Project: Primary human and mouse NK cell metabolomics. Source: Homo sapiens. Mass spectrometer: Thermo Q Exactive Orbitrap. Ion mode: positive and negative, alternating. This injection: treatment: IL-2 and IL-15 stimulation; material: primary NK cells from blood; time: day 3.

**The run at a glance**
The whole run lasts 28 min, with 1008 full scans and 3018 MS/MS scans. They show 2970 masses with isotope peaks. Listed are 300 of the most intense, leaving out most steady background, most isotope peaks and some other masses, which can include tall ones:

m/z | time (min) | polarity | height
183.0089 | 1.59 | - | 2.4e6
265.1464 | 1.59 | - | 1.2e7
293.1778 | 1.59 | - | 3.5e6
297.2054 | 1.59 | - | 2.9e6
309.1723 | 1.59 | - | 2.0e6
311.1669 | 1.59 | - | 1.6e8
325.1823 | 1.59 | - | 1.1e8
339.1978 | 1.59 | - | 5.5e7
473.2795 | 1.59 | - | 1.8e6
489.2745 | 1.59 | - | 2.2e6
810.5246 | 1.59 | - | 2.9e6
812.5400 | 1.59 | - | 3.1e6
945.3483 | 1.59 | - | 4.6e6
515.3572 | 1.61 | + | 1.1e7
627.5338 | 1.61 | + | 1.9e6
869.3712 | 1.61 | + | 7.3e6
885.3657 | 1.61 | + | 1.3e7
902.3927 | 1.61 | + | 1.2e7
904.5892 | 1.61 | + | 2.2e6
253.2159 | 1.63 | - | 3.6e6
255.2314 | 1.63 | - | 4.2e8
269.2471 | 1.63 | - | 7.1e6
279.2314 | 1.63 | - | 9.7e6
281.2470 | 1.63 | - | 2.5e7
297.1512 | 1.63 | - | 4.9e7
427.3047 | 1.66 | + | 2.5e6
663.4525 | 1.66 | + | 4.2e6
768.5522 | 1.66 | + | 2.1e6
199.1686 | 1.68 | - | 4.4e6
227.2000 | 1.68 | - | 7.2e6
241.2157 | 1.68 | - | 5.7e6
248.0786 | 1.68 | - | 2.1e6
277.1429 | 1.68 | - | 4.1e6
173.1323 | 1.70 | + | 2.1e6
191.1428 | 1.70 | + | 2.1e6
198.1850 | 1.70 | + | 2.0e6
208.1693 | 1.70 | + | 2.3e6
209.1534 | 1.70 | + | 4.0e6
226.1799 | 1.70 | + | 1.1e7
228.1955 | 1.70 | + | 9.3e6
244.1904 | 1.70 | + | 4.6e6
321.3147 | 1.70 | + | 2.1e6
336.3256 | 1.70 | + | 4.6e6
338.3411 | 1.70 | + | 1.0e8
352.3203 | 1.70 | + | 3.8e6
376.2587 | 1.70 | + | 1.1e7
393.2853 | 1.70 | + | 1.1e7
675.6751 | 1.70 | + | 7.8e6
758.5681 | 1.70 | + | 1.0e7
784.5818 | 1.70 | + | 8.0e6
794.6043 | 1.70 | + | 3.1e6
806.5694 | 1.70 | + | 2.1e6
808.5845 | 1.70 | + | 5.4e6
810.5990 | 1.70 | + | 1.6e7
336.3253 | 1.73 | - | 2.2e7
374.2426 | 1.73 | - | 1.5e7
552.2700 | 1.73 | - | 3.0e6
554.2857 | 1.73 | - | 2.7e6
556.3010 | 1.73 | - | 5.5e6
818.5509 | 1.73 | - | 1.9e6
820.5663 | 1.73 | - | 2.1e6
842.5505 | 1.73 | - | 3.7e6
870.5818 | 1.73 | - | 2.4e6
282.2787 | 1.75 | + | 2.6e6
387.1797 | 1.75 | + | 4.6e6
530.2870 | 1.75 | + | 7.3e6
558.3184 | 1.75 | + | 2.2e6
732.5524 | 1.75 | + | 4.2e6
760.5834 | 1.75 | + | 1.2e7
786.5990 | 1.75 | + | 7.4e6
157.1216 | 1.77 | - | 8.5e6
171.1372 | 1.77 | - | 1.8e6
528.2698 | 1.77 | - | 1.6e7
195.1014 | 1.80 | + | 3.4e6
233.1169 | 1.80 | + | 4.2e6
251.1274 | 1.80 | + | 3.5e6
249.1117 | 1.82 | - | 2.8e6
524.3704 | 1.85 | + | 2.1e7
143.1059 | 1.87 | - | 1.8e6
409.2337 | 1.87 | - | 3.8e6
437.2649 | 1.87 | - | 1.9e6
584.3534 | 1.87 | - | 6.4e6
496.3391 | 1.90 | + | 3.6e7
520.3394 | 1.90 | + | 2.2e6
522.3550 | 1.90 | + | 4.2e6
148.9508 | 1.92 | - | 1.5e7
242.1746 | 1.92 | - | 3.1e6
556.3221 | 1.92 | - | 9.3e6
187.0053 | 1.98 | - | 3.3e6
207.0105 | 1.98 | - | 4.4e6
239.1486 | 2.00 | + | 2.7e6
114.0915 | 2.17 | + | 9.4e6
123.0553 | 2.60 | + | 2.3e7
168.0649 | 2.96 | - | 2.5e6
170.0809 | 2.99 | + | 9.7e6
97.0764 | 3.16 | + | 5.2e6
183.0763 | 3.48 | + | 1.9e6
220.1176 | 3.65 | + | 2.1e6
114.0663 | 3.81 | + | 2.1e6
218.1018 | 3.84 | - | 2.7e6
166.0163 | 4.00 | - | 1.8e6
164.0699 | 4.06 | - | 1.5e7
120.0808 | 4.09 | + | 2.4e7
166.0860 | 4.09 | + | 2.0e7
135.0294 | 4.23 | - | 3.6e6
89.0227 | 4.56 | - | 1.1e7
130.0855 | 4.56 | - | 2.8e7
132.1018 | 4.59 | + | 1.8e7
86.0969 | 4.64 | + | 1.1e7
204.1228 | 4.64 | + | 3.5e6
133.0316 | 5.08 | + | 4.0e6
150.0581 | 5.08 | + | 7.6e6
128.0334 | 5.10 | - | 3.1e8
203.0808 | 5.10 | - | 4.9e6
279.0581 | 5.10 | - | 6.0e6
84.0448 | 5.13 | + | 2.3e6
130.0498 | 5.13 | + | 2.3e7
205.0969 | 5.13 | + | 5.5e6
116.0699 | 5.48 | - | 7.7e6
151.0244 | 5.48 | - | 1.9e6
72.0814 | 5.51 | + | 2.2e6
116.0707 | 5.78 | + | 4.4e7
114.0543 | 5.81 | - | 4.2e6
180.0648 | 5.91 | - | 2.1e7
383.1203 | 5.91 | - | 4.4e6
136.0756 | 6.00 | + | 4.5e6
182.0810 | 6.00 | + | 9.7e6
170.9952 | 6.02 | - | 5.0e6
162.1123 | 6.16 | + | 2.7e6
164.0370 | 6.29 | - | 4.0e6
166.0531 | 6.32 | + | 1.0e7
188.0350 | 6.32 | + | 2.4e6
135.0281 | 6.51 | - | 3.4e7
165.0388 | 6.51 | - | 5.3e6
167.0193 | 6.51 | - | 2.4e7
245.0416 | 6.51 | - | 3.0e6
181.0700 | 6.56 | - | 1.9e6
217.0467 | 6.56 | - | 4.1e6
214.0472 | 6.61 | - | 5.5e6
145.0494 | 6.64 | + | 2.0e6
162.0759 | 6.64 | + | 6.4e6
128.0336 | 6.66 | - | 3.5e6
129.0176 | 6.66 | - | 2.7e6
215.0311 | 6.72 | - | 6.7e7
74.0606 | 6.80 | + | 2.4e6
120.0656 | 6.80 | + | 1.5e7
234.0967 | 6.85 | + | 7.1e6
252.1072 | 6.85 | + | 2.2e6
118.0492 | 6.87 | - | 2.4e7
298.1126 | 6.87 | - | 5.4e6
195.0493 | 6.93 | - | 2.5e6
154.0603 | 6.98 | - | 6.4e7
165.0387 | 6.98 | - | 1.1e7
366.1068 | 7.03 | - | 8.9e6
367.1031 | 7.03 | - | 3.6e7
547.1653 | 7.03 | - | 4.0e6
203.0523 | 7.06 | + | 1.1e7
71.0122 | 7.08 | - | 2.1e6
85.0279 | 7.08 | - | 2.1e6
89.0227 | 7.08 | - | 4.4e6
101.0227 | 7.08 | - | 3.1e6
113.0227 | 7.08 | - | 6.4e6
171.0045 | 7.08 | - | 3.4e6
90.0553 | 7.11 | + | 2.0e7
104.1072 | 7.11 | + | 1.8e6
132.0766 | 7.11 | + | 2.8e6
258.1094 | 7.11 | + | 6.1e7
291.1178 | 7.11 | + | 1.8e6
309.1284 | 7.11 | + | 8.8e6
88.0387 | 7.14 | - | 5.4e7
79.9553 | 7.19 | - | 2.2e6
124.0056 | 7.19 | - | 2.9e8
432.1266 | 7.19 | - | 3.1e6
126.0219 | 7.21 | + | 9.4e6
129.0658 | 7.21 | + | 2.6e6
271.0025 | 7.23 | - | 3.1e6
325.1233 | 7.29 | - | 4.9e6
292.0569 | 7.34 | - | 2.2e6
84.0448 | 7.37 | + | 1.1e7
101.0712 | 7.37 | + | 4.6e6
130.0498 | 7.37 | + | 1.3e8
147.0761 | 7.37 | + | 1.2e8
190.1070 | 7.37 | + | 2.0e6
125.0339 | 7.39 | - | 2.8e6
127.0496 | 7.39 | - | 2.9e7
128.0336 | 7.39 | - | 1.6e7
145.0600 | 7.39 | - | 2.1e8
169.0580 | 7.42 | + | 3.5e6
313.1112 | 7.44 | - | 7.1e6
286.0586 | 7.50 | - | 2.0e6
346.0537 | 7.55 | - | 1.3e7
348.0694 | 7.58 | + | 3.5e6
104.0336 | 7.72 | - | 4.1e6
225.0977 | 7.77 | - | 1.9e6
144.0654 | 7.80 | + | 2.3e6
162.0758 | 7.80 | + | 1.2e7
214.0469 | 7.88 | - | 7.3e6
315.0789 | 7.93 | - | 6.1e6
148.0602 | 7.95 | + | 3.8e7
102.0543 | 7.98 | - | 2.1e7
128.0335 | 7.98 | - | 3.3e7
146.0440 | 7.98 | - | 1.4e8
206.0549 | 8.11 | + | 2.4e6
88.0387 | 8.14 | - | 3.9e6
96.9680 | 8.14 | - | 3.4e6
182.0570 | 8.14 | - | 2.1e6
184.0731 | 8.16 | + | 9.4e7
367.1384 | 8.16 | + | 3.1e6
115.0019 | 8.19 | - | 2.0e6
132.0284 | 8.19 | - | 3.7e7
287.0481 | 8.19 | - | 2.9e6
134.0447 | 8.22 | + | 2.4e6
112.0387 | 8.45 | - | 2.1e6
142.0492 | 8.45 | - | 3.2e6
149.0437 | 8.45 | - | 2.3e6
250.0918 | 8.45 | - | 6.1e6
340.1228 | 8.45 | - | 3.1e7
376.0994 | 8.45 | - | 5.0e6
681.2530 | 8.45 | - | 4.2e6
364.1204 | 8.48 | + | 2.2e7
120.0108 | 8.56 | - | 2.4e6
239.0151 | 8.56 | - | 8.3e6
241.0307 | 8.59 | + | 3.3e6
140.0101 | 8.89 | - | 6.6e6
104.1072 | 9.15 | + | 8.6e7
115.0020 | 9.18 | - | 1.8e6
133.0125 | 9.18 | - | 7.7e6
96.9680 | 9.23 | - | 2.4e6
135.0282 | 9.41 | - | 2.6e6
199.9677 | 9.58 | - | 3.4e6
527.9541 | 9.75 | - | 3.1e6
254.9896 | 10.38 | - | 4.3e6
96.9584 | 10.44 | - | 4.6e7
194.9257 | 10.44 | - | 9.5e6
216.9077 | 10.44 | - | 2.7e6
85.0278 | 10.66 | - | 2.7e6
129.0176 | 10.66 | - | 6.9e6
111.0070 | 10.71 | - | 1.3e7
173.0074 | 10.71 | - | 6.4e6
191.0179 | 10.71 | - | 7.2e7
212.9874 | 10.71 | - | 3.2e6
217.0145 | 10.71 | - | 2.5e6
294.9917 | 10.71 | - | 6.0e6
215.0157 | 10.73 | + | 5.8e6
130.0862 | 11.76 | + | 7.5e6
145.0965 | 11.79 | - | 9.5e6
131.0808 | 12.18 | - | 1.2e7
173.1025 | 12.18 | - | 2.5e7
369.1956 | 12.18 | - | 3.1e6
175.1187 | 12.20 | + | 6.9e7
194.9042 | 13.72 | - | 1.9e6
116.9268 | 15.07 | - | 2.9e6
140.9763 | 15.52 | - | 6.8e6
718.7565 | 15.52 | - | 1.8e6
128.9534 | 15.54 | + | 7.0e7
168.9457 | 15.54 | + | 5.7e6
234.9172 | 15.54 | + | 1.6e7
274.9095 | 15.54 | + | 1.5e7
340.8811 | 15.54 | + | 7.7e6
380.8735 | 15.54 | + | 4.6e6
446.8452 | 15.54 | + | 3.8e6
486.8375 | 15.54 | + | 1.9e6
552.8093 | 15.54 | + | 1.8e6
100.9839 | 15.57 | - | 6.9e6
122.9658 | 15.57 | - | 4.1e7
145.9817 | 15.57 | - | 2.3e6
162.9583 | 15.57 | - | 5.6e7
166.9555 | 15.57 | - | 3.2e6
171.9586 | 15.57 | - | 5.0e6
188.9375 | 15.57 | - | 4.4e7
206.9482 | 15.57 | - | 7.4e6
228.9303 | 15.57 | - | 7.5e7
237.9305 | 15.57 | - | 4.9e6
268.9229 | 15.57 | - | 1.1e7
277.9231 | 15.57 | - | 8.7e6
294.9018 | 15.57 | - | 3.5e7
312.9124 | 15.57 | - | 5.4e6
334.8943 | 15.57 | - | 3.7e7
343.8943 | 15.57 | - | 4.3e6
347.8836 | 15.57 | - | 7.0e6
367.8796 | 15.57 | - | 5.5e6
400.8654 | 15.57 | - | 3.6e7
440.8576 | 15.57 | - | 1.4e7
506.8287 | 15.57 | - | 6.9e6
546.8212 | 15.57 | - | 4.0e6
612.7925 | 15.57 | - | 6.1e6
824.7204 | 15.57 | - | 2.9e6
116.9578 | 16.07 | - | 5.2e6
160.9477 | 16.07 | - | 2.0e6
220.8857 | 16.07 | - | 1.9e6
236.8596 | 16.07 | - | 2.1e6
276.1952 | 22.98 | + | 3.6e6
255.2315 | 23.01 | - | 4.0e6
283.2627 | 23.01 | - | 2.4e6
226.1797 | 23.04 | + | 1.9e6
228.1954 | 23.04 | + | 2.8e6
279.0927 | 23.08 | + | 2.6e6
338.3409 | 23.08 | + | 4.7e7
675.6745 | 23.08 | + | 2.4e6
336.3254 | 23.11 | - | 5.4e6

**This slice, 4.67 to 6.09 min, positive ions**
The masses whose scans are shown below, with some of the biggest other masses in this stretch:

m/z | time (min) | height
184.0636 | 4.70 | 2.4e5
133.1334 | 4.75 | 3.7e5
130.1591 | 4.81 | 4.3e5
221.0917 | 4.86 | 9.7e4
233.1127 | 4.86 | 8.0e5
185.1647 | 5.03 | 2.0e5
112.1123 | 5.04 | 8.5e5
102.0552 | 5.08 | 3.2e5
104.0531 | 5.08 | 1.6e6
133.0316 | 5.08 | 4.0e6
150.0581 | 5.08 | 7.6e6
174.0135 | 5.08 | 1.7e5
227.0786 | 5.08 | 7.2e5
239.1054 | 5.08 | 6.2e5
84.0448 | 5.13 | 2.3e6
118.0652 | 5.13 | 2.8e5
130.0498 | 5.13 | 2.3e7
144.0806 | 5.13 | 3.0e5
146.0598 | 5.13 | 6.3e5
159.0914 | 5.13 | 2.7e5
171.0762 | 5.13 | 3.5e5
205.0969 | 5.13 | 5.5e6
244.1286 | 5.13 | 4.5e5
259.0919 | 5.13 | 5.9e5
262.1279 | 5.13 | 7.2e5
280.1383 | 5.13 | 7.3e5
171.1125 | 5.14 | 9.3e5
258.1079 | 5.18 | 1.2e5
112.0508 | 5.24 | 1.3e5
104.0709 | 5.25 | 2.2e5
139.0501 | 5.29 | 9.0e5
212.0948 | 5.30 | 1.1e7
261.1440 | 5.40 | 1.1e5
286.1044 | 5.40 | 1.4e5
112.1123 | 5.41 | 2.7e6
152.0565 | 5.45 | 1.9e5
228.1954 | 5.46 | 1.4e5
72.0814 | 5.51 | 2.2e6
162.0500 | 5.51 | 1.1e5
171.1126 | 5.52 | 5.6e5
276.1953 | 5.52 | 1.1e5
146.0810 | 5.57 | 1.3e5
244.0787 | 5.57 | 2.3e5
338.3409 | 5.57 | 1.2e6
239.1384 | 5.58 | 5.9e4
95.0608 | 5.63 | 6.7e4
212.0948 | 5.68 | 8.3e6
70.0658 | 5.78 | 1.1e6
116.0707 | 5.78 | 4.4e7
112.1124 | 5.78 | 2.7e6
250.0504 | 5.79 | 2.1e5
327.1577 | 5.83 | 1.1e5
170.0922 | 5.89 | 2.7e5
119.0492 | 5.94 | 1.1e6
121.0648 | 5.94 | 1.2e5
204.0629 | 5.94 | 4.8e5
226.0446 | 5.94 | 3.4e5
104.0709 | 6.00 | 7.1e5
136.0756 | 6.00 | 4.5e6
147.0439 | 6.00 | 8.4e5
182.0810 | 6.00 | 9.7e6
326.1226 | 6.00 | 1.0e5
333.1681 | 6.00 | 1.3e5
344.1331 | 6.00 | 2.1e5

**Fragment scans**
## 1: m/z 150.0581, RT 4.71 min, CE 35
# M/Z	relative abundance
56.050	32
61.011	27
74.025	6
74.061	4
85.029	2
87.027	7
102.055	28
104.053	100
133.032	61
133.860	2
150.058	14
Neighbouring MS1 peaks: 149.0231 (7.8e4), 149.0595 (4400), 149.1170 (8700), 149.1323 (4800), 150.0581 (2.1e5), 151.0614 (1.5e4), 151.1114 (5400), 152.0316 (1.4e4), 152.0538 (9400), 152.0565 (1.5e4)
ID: [M+H]+ of Methionine (C5H11NO2S); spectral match. CSCCC(N)C(=O)O.
Peaks: 150.058 = C5H12NO2S+ precursor; 133.032 = C5H9O2S+ loss of NH3; 104.053 = C4H10NS+ loss of CH2O2; 102.055 = C4H8NO2+ loss of CH4S; 87.027 = C4H7S+ loss of CH5NO2; 85.029 = C4H5O2+; 74.061 = C3H8NO+ loss of C2H4OS; 74.025 = C2H4NO2+ loss of C3H8S; 61.011 = C2H5S+ loss of C3H7NO2; 56.050 = C3H6N+ loss of C2H6O2S

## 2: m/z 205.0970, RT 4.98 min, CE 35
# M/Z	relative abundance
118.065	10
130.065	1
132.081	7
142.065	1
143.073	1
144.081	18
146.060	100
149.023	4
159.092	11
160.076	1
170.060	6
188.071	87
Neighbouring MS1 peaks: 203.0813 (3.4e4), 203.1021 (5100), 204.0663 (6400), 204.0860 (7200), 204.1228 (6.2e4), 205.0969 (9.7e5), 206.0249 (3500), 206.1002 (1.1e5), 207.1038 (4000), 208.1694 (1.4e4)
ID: [M+H]+ of Tryptophan (C11H12N2O2); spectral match. NC(Cc1c[nH]c2ccccc12)C(=O)O Alternative with the same formula: O=C(O)CNCc1c[nH]c2ccccc12.
Peaks: 188.071 = C11H10NO2+ loss of NH3; 170.060 = C11H8NO+ loss of H2O + NH3; 160.076 = C10H10NO+ loss of CH3NO; 159.092 = C10H11N2+ loss of CH2O2; 146.060 = C9H8NO+ loss of C2H5NO; 144.081 = C10H10N+ loss of CH3NO2; 142.065 = C10H8N+ loss of CH5NO2; 132.081 = C9H10N+ loss of C2H3NO2; 130.065 = C9H8N+ loss of C2H5NO2; 118.065 = C8H8N+ loss of C3H5NO2

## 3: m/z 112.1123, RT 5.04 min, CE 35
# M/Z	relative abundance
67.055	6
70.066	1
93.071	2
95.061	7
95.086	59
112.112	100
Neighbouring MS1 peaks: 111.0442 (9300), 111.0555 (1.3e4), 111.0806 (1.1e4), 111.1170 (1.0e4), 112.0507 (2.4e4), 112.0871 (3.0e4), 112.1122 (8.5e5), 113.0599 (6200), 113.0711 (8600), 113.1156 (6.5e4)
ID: The ion is C7H14N+. Confidence 1.00.
Peaks: 112.112 = C7H14N+ precursor; 95.086 = C7H11+ loss of NH3; 67.055 = C5H7+ loss of C2H7N

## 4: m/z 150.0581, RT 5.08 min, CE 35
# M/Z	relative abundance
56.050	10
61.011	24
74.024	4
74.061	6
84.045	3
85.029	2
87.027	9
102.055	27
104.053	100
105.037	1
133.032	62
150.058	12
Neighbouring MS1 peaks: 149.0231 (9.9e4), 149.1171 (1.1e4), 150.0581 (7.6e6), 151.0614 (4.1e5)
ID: Level 2: Methionine | C5H11NO2S | [M+H]+ | CSCCC(N)C(=O)O.
Peaks: 150.058 = C5H12NO2S+ precursor; 133.032 = C5H9O2S+ loss of NH3; 105.037 = C4H9OS+ loss of CH3NO; 104.053 = C4H10NS+ loss of CH2O2; 102.055 = C4H8NO2+ loss of CH4S; 87.027 = C4H7S+ loss of CH5NO2; 85.029 = C4H5O2+; 84.045 = C4H6NO+; 74.061 = C3H8NO+ loss of C2H4OS; 74.024 = C2H4NO2+ loss of C3H8S; 61.011 = C2H5S+ loss of C3H7NO2; 56.050 = C3H6N+ loss of C2H6O2S

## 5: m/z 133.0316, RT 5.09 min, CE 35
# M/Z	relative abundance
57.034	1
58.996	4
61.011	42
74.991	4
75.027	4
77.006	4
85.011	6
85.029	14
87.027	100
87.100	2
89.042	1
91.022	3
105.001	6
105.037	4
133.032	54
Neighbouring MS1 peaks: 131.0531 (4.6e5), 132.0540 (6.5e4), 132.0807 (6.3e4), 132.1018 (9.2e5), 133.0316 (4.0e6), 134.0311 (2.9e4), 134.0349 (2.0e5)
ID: This mass peaks at the same time as that of scan 1, and together they fit one molecule, C5H11NO2S, as [M+H]+ there and [M+H-NH3]+ here. That would make the ion C5H9O2S+.
Peaks: 133.032 = C5H9O2S+ precursor; 105.037 = C4H9OS+ loss of CO; 105.001 = C3H5O2S+ loss of C2H4; 87.027 = C4H7S+ loss of CH2O2; 85.029 = C4H5O2+ loss of CH4S; 85.011 = C4H5S+ loss of CH4O2; 77.006 = C2H5OS+ loss of C3H4O; 61.011 = C2H5S+ loss of C3H4O2; 58.996 = C2H3S+ loss of C3H6O2

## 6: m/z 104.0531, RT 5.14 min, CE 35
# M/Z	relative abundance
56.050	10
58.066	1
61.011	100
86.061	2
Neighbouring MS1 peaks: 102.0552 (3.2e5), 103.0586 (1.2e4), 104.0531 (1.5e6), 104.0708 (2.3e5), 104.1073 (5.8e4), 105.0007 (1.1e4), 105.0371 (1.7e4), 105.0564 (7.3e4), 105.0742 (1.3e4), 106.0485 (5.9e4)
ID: This mass peaks at the same time as that of scan 1, which has this ion among its fragments, so it may be a piece broken off in the ion source. Without that clue: The ion is C4H10NS+. Possibly formed in the source. Confidence 1.00.
Peaks: 61.011 = C2H5S+ loss of C2H5N; 56.050 = C3H6N+ loss of CH4S

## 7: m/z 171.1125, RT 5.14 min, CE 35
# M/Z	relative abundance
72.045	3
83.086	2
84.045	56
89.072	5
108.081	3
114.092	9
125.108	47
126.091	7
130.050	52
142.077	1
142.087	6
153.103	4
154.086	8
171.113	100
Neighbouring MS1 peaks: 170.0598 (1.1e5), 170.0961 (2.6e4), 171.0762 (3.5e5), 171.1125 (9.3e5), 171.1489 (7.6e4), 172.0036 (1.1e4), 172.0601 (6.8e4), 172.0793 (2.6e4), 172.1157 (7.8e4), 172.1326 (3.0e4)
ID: Likely formula C8H14N2O2 ([M+H]+, ion C8H15N2O2+). Confidence 0.94. Class: Carboxylic acids and derivatives.
Possible structures for C8H14N2O2 [M+H]+ (probability): 7% 2-(2-cyanoethylamino)-3-methylbutanoic acid, CC(C)C(NCCC#N)C(=O)O; 6% CC1=NCCCCC(C(=O)O)N1; 87% other
Peaks: 171.113 = C8H15N2O2+ precursor; 154.086 = C8H12NO2+ loss of NH3; 153.103 = C8H13N2O+ loss of H2O; 142.087 = C7H12NO2+ loss of CH3N; 126.091 = C7H12NO+ loss of CH3NO; 125.108 = C7H13N2+ loss of CH2O2; 114.092 = C6H12NO+ loss of C2H3NO; 108.081 = C7H10N+ loss of CH5NO2; 89.072 = C3H9N2O+ loss of C5H6O; 84.045 = C4H6NO+ loss of C4H9NO; 72.045 = C3H6NO+ loss of C5H9NO

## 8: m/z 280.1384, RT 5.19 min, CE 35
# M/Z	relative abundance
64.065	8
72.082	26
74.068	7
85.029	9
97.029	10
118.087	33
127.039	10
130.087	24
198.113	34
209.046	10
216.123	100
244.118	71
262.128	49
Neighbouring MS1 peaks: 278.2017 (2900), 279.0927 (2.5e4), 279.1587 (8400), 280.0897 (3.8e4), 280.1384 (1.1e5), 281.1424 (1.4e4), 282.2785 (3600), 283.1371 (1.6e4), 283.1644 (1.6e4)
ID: [M+H]+ of C11H21NO7; a weak lead is CC(C)C(NC(C=O)C(O)C(O)C(O)CO)C(=O)O or something close to it. Confidence 0.66. Class: Carboxylic acids and derivatives.
Possible structures for C11H21NO7 [M+H]+ (probability): 41% CC(C)C(NC(C=O)C(O)C(O)C(O)CO)C(=O)O; 7% N-(1-deoxy-fructopyranos-1-yl)-valine betaine, CC(C)C(NCC1(O)OCC(O)C(O)C1O)C(=O)O; 5% CC(C)C(N)C(=O)OCC1(O)OC(CO)C(O)C1O; 47% other
Peaks: 262.128 = C11H20NO6+ loss of H2O; 244.118 = C11H18NO5+ loss of 2 H2O; 216.123 = C10H18NO4+ loss of CH2O2 + H2O; 198.113 = C10H16NO3+; 130.087 = C6H12NO2+ loss of C5H10O5; 127.039 = C6H7O3+; 118.087 = C5H12NO2+ loss of C6H10O5; 97.029 = C5H5O2+; 85.029 = C4H5O2+ loss of C7H17NO5; 72.082 = C4H10N+

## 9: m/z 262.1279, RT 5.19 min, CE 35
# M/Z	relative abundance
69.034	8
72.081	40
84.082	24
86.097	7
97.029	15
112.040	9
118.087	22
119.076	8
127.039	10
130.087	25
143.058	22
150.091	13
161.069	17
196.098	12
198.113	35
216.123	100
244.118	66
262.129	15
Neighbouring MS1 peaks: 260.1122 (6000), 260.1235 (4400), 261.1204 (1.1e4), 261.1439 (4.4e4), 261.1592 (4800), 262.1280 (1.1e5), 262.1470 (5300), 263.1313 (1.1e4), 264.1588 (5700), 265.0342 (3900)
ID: Comes out with scan 8, and together they fit one molecule, C11H21NO7, as [M+H]+ there and [M+H-H2O]+ here. So this ion is probably C11H20NO6+.
Peaks: 262.129 = C11H20NO6+ precursor; 244.118 = C11H18NO5+ loss of H2O; 216.123 = C10H18NO4+ loss of CH2O2; 198.113 = C10H16NO3+ loss of CH2O2 + H2O; 196.098 = C10H14NO3+; 150.091 = C9H12NO+; 130.087 = C6H12NO2+ loss of C5H8O4; 127.039 = C6H7O3+ loss of C5H13NO3; 118.087 = C5H12NO2+ loss of C6H8O4; 112.040 = C5H6NO2+ loss of C6H14O4; 97.029 = C5H5O2+ loss of C6H15NO4; 86.097 = C5H12N+ loss of C6H8O6; 84.082 = C5H10N+ loss of C6H10O6; 72.081 = C4H10N+ loss of C7H10O6; 69.034 = C4H5O+ loss of C7H15NO5

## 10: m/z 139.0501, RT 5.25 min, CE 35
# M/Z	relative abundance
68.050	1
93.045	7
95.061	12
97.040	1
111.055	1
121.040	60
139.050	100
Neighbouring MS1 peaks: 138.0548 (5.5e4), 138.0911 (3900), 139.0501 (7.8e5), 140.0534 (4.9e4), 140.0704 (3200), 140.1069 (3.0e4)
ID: Putatively Urocanic acid (C6H6N2O2, [M+H]+): O=C(O)C=Cc1c[nH]cn1.
Peaks: 139.050 = C6H7N2O2+ precursor; 121.040 = C6H5N2O+ loss of H2O; 97.040 = C4H5N2O+ loss of C2H2O; 95.061 = C5H7N2+ loss of CO2; 93.045 = C5H5N2+ loss of CH2O2; 68.050 = C4H6N+ loss of C2HNO2

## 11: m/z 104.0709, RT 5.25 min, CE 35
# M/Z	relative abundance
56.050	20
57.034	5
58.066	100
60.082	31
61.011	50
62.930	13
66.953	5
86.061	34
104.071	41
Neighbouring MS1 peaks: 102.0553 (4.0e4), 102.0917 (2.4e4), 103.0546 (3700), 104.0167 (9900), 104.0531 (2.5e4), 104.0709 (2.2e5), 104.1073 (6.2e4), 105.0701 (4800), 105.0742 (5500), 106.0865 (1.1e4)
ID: The ion is C4H10NO2+. Confidence 1.00.
Peaks: 104.071 = C4H10NO2+ precursor; 86.061 = C4H8NO+ loss of H2O; 60.082 = C3H10N+ loss of CO2; 58.066 = C3H8N+ loss of CH2O2; 57.034 = C3H5O+ loss of CH5NO; 56.050 = C3H6N+ loss of CH4O2

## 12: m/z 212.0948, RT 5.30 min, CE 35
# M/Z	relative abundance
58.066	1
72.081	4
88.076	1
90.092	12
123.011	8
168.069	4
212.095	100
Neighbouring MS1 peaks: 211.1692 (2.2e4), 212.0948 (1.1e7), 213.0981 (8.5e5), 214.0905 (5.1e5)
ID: The ion is C7H18NO4S+. Confidence 1.00.
Peaks: 212.095 = C7H18NO4S+ precursor; 168.069 = C5H14NO3S+ loss of C2H4O; 123.011 = C3H7O3S+ loss of C4H11NO; 90.092 = C4H12NO+ loss of C3H6O3S; 88.076 = C4H10NO+ loss of C3H8O3S; 72.081 = C4H10N+ loss of C3H8O4S; 58.066 = C3H8N+ loss of C4H10O4S

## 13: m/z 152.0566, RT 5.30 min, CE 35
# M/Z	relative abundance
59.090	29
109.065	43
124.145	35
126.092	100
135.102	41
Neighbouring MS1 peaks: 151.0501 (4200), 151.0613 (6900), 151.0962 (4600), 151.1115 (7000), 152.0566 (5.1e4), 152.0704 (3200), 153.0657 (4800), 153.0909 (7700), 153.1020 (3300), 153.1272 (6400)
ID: Ion formula probably C5H6N5O+. Much of the strong signal is not assigned to this ion.

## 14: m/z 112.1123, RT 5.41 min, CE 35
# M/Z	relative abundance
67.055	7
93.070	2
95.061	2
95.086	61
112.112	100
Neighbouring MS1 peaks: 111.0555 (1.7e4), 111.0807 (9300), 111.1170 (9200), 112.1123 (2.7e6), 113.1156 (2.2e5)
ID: The ion is C7H14N+. Confidence 1.00.
Peaks: 112.112 = C7H14N+ precursor; 95.086 = C7H11+ loss of NH3; 67.055 = C5H7+ loss of C2H7N

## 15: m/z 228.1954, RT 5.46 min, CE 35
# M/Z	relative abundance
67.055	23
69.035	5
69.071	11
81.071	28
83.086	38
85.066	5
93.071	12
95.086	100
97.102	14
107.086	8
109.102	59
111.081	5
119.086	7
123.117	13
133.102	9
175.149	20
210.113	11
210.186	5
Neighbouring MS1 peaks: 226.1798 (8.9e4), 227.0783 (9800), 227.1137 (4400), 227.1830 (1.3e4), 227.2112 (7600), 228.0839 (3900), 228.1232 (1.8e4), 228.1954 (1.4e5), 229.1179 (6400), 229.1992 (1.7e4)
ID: The ion is C13H26NO2+. Confidence 1.00.
Peaks: 210.186 = C13H24NO+ loss of H2O; 175.149 = C13H19+ loss of 2 H2O + NH3; 133.102 = C10H13+; 123.117 = C9H15+ loss of C4H11NO2; 119.086 = C9H11+; 111.081 = C7H11O+ loss of C6H15NO; 109.102 = C8H13+ loss of C5H13NO2; 107.086 = C8H11+; 97.102 = C7H13+ loss of C6H13NO2; 95.086 = C7H11+ loss of C6H15NO2; 93.071 = C7H9+; 85.066 = C5H9O+ loss of C8H17NO; 83.086 = C6H11+ loss of C7H15NO2; 81.071 = C6H9+ loss of C7H17NO2; 69.071 = C5H9+ loss of C8H17NO2; 69.035 = C4H5O+ loss of C9H21NO; 67.055 = C5H7+ loss of C8H19NO2

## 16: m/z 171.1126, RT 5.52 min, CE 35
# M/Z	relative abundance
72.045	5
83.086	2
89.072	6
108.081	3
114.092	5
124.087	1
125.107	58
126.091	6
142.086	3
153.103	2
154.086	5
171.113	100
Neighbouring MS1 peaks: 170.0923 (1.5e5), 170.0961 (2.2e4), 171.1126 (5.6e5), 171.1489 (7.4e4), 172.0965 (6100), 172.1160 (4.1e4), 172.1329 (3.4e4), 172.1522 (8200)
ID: The ion is C8H15N2O2+. Confidence 0.99.
Peaks: 171.113 = C8H15N2O2+ precursor; 154.086 = C8H12NO2+ loss of NH3; 142.086 = C7H12NO2+ loss of CH3N; 126.091 = C7H12NO+ loss of CH3NO; 125.107 = C7H13N2+ loss of CH2O2; 114.092 = C6H12NO+ loss of C2H3NO; 108.081 = C7H10N+ loss of CH5NO2; 89.072 = C3H9N2O+ loss of C5H6O; 72.045 = C3H6NO+ loss of C5H9NO

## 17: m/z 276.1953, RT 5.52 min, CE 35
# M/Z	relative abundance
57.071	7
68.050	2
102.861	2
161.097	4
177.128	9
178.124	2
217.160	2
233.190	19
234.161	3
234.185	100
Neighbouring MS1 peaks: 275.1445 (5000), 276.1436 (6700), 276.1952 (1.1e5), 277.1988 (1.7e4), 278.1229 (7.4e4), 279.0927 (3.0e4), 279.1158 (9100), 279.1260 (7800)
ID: The ion is C17H26NO2+. Confidence 0.93.
Possible structures for C17H25NO2 [M+H]+ (probability): 10% CC(C)(C)c1cc(C2CC(=O)N2)cc(C(C)(C)C)c1O (in silico); 3% 3-(3,5-ditert-butyl-2-hydroxyphenyl)prop-2-enamide, CC(C)(C)c1cc(C=CC(N)=O)c(O)c(C(C)(C)C)c1; 87% other
Peaks: 234.185 = C15H24NO+ loss of C2H2O; 233.190 = C16H25O+ loss of HNCO; 177.128 = C12H17O+ loss of C5H9NO; 57.071 = C4H9+

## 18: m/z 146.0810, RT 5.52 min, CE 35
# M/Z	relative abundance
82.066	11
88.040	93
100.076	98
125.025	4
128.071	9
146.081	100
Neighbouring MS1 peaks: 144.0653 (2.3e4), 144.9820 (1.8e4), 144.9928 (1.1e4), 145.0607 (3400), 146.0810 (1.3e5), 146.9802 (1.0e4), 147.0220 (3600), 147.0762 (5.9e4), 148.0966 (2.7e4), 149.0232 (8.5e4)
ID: Likely formula C6H11NO3 ([M+H]+, ion C6H12NO3+). Confidence 0.89.
Peaks: 146.081 = C6H12NO3+ precursor; 128.071 = C6H10NO2+ loss of H2O; 100.076 = C5H10NO+ loss of CH2O2; 88.040 = C3H6NO2+ loss of C3H6O; 82.066 = C5H8N+ loss of CH2O2 + H2O

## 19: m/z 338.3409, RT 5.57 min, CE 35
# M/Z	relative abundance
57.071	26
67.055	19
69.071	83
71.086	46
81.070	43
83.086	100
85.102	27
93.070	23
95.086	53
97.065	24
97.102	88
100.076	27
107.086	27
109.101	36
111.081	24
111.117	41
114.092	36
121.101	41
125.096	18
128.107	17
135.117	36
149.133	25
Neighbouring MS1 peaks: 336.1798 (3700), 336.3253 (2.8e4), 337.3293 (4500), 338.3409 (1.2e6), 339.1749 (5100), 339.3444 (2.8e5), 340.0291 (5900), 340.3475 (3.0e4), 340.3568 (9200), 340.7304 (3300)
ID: Likely formula C22H43NO ([M+H]+, ion C22H44NO+). Confidence 0.95. Class: Fatty Acyls.
Peaks: 149.133 = C11H17+; 135.117 = C10H15+; 128.107 = C7H14NO+; 125.096 = C8H13O+; 121.101 = C9H13+; 114.092 = C6H12NO+; 111.117 = C8H15+; 111.081 = C7H11O+; 109.101 = C8H13+; 107.086 = C8H11+; 100.076 = C5H10NO+; 97.102 = C7H13+; 97.065 = C6H9O+; 95.086 = C7H11+; 93.070 = C7H9+; 85.102 = C6H13+; 83.086 = C6H11+; 81.070 = C6H9+; 71.086 = C5H11+; 69.071 = C5H9+; 67.055 = C5H7+; 57.071 = C4H9+

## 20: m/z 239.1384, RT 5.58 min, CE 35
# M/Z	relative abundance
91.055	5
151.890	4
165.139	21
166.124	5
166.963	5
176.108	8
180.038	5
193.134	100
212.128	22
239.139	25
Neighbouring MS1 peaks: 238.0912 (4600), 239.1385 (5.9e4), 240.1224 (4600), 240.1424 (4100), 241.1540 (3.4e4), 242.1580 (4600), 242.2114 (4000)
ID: The ion is C12H19N2O3+. Confidence 0.98.
Possible structures for C12H18N2O3 [M+H]+ (probability): 4% O=C(O)C1C2CNCC(C2)C2CCCC(=O)N21; 4% 2-amino-6-(2-formyl-5-methylpyrrol-1-yl)hexanoic acid, Cc1ccc(C=O)n1CCCCC(N)C(=O)O (in silico); 3% O=C(O)C1CC2(CN1)CC1(CCCC1)NC2=O; 89% other
Peaks: 239.139 = C12H19N2O3+ precursor; 212.128 = C11H18NO3+ loss of HCN; 193.134 = C11H17N2O+ loss of CH2O2; 176.108 = C11H14NO+ loss of CH5NO2; 166.124 = C10H16NO+ loss of C2H3NO2; 165.139 = C10H17N2+ loss of C2H2O3; 91.055 = C7H7+ loss of C5H12N2O3

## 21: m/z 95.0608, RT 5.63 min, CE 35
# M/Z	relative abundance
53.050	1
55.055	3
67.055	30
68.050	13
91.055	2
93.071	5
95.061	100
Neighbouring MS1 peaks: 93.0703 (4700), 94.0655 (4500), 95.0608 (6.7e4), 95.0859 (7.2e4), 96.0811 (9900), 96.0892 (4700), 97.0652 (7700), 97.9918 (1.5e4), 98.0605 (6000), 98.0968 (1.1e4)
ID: Likely formula C5H6N2 ([M+H]+, ion C5H7N2+). The spectrum may be mixed.

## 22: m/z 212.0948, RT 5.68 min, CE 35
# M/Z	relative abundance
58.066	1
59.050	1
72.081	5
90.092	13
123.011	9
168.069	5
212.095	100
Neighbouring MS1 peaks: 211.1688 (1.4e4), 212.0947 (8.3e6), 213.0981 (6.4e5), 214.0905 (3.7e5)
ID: The ion is C7H18NO4S+. Confidence 1.00. Class: Organic sulfonic acids and derivatives.
Peaks: 212.095 = C7H18NO4S+ precursor; 168.069 = C5H14NO3S+ loss of C2H4O; 123.011 = C3H7O3S+ loss of C4H11NO; 90.092 = C4H12NO+ loss of C3H6O3S; 72.081 = C4H10N+ loss of C3H8O4S; 59.050 = C3H7O+ loss of C4H11NO3S; 58.066 = C3H8N+ loss of C4H10O4S

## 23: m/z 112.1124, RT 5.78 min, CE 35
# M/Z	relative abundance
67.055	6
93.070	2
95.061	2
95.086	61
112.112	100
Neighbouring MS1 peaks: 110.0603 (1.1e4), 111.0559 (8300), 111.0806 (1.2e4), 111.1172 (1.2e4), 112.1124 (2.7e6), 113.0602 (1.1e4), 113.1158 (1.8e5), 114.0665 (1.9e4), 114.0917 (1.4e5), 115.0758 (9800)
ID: The ion is C7H14N+. Confidence 1.00.
Peaks: 112.112 = C7H14N+ precursor; 95.086 = C7H11+ loss of NH3; 67.055 = C5H7+ loss of C2H7N

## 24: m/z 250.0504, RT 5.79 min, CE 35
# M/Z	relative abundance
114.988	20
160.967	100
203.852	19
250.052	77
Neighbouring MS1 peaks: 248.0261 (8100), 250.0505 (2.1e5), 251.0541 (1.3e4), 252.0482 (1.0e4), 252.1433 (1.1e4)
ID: The ion is C7H17KNO4S+. This ion alone may not settle the call. Confidence 0.96.
Peaks: 250.052 = C7H17KNO4S+ precursor; 160.967 = C3H6KO3S+ loss of C4H11NO

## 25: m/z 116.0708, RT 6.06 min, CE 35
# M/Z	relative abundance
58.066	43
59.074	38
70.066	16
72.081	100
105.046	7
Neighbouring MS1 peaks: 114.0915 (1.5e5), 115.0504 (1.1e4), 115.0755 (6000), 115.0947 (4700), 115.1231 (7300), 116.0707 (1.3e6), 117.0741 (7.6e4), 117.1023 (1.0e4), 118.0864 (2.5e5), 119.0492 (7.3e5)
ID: Likely formula C5H9NO2 ([M+H]+, ion C5H10NO2+). Confidence 0.77.
Peaks: 72.081 = C4H10N+ loss of CO2; 70.066 = C4H8N+ loss of CH2O2; 58.066 = C3H8N+ loss of C2H2O2

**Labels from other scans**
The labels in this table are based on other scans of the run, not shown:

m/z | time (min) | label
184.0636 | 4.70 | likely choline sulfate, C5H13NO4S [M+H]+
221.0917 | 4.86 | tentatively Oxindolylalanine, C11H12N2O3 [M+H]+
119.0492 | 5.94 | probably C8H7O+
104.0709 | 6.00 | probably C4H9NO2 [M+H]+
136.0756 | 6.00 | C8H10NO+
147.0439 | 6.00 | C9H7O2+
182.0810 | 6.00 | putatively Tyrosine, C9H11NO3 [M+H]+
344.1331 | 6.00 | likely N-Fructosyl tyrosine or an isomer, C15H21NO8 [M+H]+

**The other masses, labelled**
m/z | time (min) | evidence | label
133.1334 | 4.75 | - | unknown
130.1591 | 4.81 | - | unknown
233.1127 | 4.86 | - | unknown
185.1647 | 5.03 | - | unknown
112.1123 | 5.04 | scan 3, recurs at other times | C7H14N+ (perhaps background, or a peak's tail)
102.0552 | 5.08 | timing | probably an in-source fragment of the molecule that gives 150.0581 (putatively Methionine)
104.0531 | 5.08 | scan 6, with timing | C4H10NS+, probably an in-source fragment of the molecule that gives 150.0581 (putatively Methionine)
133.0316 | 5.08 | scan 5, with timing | probably [M+H-NH3]+ of the molecule that gives 150.0581 (putatively Methionine)
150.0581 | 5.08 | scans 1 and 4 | putatively Methionine, C5H11NO2S [M+H]+
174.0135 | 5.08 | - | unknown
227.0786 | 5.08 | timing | probably [M+Na]+ of the molecule that gives 205.0969 (putatively Tryptophan or an isomer)
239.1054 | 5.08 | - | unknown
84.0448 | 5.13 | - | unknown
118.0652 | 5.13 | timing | probably an in-source fragment of the molecule that gives 205.0969 (putatively Tryptophan or an isomer)
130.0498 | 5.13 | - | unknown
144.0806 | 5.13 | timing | probably an in-source fragment of the molecule that gives 205.0969 (putatively Tryptophan or an isomer)
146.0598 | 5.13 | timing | probably an in-source fragment of the molecule that gives 205.0969 (putatively Tryptophan or an isomer)
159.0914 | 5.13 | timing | probably an in-source fragment of the molecule that gives 205.0969 (putatively Tryptophan or an isomer)
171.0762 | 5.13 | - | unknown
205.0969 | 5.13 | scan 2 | putatively Tryptophan or an isomer, C11H12N2O2 [M+H]+
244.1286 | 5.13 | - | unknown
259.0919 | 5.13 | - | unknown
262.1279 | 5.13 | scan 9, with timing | probably [M+H-H2O]+ of the molecule that gives 280.1383 (tentatively CC(C)C(NC(C=O)C(O)C(O)C(O)CO)C(=O)O or an isomer)
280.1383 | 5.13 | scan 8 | tentatively CC(C)C(NC(C=O)C(O)C(O)C(O)CO)C(=O)O or an isomer, C11H21NO7 [M+H]+
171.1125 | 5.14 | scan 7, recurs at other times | probably C8H14N2O2 [M+H]+ (perhaps background, or a peak's tail)
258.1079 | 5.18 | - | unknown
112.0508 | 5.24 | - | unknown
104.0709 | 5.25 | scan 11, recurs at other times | C4H10NO2+ (perhaps background, or a peak's tail)
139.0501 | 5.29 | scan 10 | putatively Urocanic acid, C6H6N2O2 [M+H]+
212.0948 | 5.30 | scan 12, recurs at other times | C7H18NO4S+ (perhaps background, or a peak's tail)
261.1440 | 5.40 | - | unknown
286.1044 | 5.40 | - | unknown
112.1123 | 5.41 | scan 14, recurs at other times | C7H14N+ (perhaps background, or a peak's tail)
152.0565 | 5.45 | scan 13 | tentatively C5H6N5O+ (the spectrum may be mixed)
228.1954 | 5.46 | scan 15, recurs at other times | C13H26NO2+ (perhaps background, or a peak's tail)
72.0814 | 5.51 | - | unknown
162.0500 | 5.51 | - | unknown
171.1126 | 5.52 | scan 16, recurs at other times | C8H15N2O2+ (perhaps background, or a peak's tail)
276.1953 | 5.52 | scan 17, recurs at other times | C17H26NO2+ (perhaps background, or a peak's tail)
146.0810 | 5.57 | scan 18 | probably C6H11NO3 [M+H]+
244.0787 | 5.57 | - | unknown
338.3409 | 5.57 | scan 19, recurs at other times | probably C22H43NO [M+H]+ (perhaps background, or a peak's tail)
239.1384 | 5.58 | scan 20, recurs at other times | C12H19N2O3+ (perhaps background, or a peak's tail)
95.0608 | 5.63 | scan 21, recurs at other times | probably C5H6N2 [M+H]+ (the spectrum may be mixed) (perhaps background, or a peak's tail)
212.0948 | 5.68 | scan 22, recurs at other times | C7H18NO4S+ (perhaps background, or a peak's tail)
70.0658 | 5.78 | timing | probably an in-source fragment of the molecule that gives 116.0707 (C5H9NO2)
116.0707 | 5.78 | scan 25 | probably C5H9NO2 [M+H]+
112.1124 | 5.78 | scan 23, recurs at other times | C7H14N+ (perhaps background, or a peak's tail)
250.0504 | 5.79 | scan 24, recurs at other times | probably C7H17KNO4S+ (perhaps background, or a peak's tail)
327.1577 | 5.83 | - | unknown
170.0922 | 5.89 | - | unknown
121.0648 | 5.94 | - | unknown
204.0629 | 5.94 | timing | probably [M+Na]+ of the molecule that gives 182.0810 (putatively Tyrosine)
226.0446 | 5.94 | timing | probably [M+2Na-H]+ of the molecule that gives 182.0810 (putatively Tyrosine)
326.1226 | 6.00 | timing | probably [M+H-H2O]+ of the molecule that gives 344.1331 (likely N-Fructosyl tyrosine or an isomer)
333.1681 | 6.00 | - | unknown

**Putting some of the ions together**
- At 5.08 min, 4 masses probably come from one molecule, putatively Methionine (C5H11NO2S): 150.0581 [M+H]+, 133.0316 [M+H-NH3]+, 102.0552 fragment and 104.0531 fragment.
- At 5.13 min, 6 masses probably come from one molecule, putatively Tryptophan or an isomer (C11H12N2O2): 205.0969 [M+H]+, 227.0786 [M+Na]+, 118.0652 fragment, 144.0806 fragment, 146.0598 fragment and 159.0914 fragment.
- At 5.13 min, 2 masses probably come from one molecule, tentatively CC(C)C(NC(C=O)C(O)C(O)C(O)CO)C(=O)O or an isomer (C11H21NO7): 280.1383 [M+H]+ and 262.1279 [M+H-H2O]+.
- At 5.78 min, 2 masses probably come from one molecule, C5H9NO2: 116.0707 [M+H]+ and 70.0658 fragment.
- At 6.00 min, 3 masses probably come from one molecule, putatively Tyrosine (C9H11NO3): 182.0810 [M+H]+, 204.0629 [M+Na]+ and 226.0446 [M+2Na-H]+.
- At 6.00 min, 2 masses probably come from one molecule, likely N-Fructosyl tyrosine or an isomer (C15H21NO8): 344.1331 [M+H]+ and 326.1226 [M+H-H2O]+.